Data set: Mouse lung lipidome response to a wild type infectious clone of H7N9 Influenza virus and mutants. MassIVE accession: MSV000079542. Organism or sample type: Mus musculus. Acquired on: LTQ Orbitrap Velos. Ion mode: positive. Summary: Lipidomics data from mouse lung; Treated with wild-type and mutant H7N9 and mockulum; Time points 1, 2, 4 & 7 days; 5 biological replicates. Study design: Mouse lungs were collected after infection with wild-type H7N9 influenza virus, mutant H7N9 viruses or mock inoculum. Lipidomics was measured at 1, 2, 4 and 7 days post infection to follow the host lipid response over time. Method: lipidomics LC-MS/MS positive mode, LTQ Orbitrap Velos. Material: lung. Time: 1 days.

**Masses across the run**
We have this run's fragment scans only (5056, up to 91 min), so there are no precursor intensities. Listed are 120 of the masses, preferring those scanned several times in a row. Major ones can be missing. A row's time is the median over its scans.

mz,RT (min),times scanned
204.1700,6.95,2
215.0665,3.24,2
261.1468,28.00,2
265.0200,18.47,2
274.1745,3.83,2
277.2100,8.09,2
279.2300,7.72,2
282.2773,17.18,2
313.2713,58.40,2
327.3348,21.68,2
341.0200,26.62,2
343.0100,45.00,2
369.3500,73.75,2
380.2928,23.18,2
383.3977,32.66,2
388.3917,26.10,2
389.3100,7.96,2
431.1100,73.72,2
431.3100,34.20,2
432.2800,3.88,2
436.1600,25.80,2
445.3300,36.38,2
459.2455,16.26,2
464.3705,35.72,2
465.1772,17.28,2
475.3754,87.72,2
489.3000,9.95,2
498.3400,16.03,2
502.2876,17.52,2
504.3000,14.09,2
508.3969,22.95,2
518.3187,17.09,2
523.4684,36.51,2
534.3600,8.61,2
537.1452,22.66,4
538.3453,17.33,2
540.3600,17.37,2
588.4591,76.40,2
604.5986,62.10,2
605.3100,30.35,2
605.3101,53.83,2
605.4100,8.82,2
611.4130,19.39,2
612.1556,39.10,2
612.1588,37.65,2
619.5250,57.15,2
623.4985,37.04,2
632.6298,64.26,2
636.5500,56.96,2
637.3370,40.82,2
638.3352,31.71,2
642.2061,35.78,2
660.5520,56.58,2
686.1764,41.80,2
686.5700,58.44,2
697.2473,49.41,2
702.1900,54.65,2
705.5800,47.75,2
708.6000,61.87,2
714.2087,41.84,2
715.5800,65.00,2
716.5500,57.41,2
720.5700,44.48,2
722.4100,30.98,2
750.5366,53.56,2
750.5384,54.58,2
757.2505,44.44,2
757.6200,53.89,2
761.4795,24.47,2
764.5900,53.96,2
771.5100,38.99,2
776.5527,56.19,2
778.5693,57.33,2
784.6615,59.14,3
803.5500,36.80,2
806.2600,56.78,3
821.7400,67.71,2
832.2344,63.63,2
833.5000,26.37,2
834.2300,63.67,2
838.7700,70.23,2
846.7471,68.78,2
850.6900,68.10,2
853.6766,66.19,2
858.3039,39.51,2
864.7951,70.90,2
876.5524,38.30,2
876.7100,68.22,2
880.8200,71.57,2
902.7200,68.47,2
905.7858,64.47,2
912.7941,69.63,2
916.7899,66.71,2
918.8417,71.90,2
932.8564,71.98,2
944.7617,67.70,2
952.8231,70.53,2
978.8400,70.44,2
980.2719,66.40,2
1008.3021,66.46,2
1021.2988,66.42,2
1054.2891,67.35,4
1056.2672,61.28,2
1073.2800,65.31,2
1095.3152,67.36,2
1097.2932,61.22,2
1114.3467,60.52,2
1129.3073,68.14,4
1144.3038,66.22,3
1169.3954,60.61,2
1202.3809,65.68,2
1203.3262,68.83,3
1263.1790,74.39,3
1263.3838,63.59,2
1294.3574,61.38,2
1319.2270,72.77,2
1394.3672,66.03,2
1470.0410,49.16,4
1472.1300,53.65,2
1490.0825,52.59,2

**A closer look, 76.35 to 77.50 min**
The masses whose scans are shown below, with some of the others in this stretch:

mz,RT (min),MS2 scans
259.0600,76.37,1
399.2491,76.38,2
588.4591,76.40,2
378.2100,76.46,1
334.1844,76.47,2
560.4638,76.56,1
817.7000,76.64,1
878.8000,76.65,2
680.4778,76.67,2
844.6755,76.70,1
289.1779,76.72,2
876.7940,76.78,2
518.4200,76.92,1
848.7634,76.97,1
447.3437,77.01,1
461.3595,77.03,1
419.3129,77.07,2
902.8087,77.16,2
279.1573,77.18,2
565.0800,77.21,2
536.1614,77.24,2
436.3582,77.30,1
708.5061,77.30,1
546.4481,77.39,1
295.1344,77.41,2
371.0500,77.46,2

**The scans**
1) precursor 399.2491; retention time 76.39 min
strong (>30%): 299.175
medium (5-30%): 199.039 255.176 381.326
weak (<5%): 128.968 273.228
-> [M+H]+ of C18H39O7P, probably Tri(butoxyethyl)phosphate, CCCCOCCOP(=O)(OCCOCCCC)OCCOCCCC. (p = 0.85). Likely class: Organic phosphoric acids and derivatives. A better scan would help confirm this.
Peak formulas, by exact mass: 299.175: C16H28O3P+
Chance of each structure for C18H39O7P [M+H]+: Tri(butoxyethyl)phosphate, CCCCOCCOP(=O)(OCCOCCCC)OCCOCCCC, p=85%; none of these, p=15%

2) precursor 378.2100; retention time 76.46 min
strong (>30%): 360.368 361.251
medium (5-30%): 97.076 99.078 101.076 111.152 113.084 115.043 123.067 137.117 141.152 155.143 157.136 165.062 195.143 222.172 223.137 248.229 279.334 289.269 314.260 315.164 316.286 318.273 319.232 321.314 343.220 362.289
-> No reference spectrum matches. No formula scored well. Low-mass fragments fit 155.143 C10H19O+, 97.076 C5H9N2+.

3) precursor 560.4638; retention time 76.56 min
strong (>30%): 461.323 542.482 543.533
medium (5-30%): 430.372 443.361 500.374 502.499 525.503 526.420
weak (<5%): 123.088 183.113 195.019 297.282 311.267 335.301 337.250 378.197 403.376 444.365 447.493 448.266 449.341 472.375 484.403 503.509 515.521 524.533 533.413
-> Ion formula probably C35H62NO4+. A better scan would help confirm this. Much of the strong signal is not assigned to this ion.

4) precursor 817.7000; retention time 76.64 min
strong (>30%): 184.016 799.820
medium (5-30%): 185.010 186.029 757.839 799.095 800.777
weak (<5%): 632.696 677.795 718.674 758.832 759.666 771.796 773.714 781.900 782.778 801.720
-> Ion formula probably C47H96N2O6P+. What was isolated is the M+2 isotope of that ion.

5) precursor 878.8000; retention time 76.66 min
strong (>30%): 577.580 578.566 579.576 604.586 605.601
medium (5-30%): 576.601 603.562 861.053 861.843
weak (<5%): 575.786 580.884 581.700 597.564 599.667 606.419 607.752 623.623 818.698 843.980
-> Ion formula C55H106NO6+; adduct and structure open. What was isolated is the M+2 isotope of that ion.

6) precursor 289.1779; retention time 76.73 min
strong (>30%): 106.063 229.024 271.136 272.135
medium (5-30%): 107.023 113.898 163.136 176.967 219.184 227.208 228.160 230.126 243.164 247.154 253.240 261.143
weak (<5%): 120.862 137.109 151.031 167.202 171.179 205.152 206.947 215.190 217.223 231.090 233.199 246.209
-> Ion formula probably C18H25O3+. A better scan would help confirm this. Much of the strong signal is not assigned to this ion.

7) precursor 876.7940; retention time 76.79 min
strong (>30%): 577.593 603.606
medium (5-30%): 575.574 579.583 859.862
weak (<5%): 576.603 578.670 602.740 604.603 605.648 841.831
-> Ion formula C55H106NO6+; adduct and structure open. A better scan would help confirm this.

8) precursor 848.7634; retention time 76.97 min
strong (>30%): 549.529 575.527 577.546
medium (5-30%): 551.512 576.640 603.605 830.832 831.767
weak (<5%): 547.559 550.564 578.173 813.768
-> Ion formula probably C53H102NO6+. A better scan would help confirm this. (p = 0.84).
Peak formulas, by exact mass: 831.767: C53H101NO5+•; 603.605: C41H79O2+; 576.640: C40H82N+; 575.527: C37H69NO3+•

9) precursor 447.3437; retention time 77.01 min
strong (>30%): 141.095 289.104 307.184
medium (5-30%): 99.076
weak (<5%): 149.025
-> Ion formula probably C28H47O4+. A better scan would help confirm this. Much of the strong signal is not assigned to this ion.

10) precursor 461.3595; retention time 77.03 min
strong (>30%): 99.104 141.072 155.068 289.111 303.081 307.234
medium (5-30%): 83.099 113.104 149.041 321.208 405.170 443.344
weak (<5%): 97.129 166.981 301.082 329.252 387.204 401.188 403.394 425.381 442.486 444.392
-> Ion formula C29H49O4+; adduct and structure open. A better scan would help confirm this. Much of the strong signal is not assigned to this ion.

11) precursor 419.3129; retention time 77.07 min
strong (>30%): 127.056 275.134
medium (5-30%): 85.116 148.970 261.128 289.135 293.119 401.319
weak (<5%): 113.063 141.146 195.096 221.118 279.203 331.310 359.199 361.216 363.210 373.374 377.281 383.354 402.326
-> Ion formula C26H43O4+; adduct and structure open. A better scan would help confirm this. Much of the strong signal is not assigned to this ion.

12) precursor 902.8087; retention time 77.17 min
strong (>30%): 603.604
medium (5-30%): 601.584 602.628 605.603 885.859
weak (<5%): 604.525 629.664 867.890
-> Ion formula probably C57H108NO6+.
Peak formulas, by exact mass: 604.525: C38H70NO4+; 603.604: C41H79O2+

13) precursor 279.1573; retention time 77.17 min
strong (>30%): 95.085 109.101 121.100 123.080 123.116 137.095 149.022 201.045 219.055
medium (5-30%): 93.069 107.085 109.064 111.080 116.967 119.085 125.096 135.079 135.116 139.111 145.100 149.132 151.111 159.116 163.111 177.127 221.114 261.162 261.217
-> Ion formula C16H23O4+; adduct and structure open. (p = 1.00). Likely class: Benzene and substituted derivatives.
Peak formulas, by exact mass: 177.127: C12H17O+ (C4H6O3 lost); 163.111: C11H15O+ (C5H8O3 lost); 159.116: C12H15+ (C4H8O4 lost); 151.111: C10H15O+ (C6H8O3 lost); 149.132: C11H17+ (C5H6O4 lost); 149.022: C8H5O3+ (C8H18O lost); 145.100: C11H13+ (C5H10O4 lost); 139.111: C9H15O+ (C7H8O3 lost); 137.095: C9H13O+ (C7H10O3 lost); 135.116: C10H15+ (C6H8O4 lost); 135.079: C9H11O+ (C7H12O3 lost); 125.096: C8H13O+ (C8H10O3 lost); 123.116: C9H15+ (C7H8O4 lost); 123.080: C8H11O+ (C8H12O3 lost); 121.100: C9H13+ (C7H10O4 lost); 119.085: C9H11+ (C7H12O4 lost); 111.080: C7H11O+ (C9H12O3 lost); 109.101: C8H13+ (C8H10O4 lost); 109.064: C7H9O+ (C9H14O3 lost); 107.085: C8H11+ (C8H12O4 lost); 95.085: C7H11+ (C9H12O4 lost); 93.069: C7H9+ (C9H14O4 lost)
Chance of each structure for C16H22O4 [M+H]+: Dibutyl phthalate, CCCCOC(=O)c1ccccc1C(=O)OCCCC, p=12%; none of these, p=88%

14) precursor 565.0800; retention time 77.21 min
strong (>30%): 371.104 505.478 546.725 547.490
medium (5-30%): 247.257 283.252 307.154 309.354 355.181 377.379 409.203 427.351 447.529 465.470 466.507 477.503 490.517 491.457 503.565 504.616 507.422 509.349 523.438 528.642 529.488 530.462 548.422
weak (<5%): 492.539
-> Ion formula probably C16H27N2O16P2+.

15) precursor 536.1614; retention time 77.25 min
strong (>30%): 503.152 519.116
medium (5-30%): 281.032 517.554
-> Likely siloxane background ion. A better scan would help confirm this. (p = 0.93)

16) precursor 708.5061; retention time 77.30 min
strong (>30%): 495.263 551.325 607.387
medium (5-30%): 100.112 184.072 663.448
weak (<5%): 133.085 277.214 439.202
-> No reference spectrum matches. No formula scored well. Losses from the precursor: C2H7N to 663.448. Low-mass fragments fit 100.112 C6H14N+.

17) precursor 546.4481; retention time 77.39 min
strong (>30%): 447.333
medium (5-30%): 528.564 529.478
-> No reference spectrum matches. Ranked ion formulas (unconfirmed): C34H60NO4+ 0.15.

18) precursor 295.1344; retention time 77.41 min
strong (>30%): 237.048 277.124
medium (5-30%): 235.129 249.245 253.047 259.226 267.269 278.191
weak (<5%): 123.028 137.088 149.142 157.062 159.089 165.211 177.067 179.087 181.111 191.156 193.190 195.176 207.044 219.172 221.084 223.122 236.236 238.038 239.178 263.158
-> Likely siloxane background ion. A better scan would help confirm this. (p = 0.93)

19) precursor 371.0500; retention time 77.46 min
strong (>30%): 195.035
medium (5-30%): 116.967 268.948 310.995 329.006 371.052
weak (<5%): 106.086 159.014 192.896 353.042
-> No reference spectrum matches. Ranked ion formulas (unconfirmed): C15H16FN2O4S2+ 0.36.

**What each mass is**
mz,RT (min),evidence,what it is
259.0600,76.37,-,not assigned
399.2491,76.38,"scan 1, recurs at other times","likely Tri(butoxyethyl)phosphate, C18H39O7P [M+H]+, usually a lab contaminant (perhaps background, or a peak's tail)"
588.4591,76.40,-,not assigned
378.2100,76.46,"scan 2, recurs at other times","not assigned (perhaps background, or a peak's tail)"
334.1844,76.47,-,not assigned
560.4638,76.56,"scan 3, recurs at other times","tentatively C35H62NO4+ (the spectrum may be mixed) (perhaps background, or a peak's tail)"
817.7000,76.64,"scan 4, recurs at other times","perhaps an isotope peak of C47H96N2O6P+ (perhaps background, or a peak's tail)"
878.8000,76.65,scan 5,perhaps an isotope peak of C55H106NO6+
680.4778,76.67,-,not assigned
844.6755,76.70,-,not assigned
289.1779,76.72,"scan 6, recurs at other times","tentatively C18H25O3+ (the spectrum may be mixed) (perhaps background, or a peak's tail)"
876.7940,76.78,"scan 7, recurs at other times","probably C55H106NO6+ (perhaps background, or a peak's tail)"
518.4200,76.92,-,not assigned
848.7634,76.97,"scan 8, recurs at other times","tentatively C53H102NO6+ (perhaps background, or a peak's tail)"
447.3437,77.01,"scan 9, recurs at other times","tentatively C28H47O4+ (the spectrum may be mixed) (perhaps background, or a peak's tail)"
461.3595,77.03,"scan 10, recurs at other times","probably C29H49O4+ (the spectrum may be mixed) (perhaps background, or a peak's tail)"
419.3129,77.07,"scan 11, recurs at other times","probably C26H43O4+ (the spectrum may be mixed) (perhaps background, or a peak's tail)"
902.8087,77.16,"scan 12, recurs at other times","tentatively C57H108NO6+ (perhaps background, or a peak's tail)"
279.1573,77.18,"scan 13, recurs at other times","C16H23O4+ (perhaps background, or a peak's tail)"
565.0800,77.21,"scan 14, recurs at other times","tentatively C16H27N2O16P2+ (perhaps background, or a peak's tail)"
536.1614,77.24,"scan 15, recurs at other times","probably a siloxane background ion (perhaps background, or a peak's tail)"
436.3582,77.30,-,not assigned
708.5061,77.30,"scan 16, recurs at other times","not assigned (perhaps background, or a peak's tail)"
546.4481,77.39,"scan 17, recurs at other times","not assigned (perhaps background, or a peak's tail)"
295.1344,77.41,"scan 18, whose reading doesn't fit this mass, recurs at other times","not assigned (perhaps background, or a peak's tail)"
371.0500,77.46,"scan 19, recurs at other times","not assigned (perhaps background, or a peak's tail)"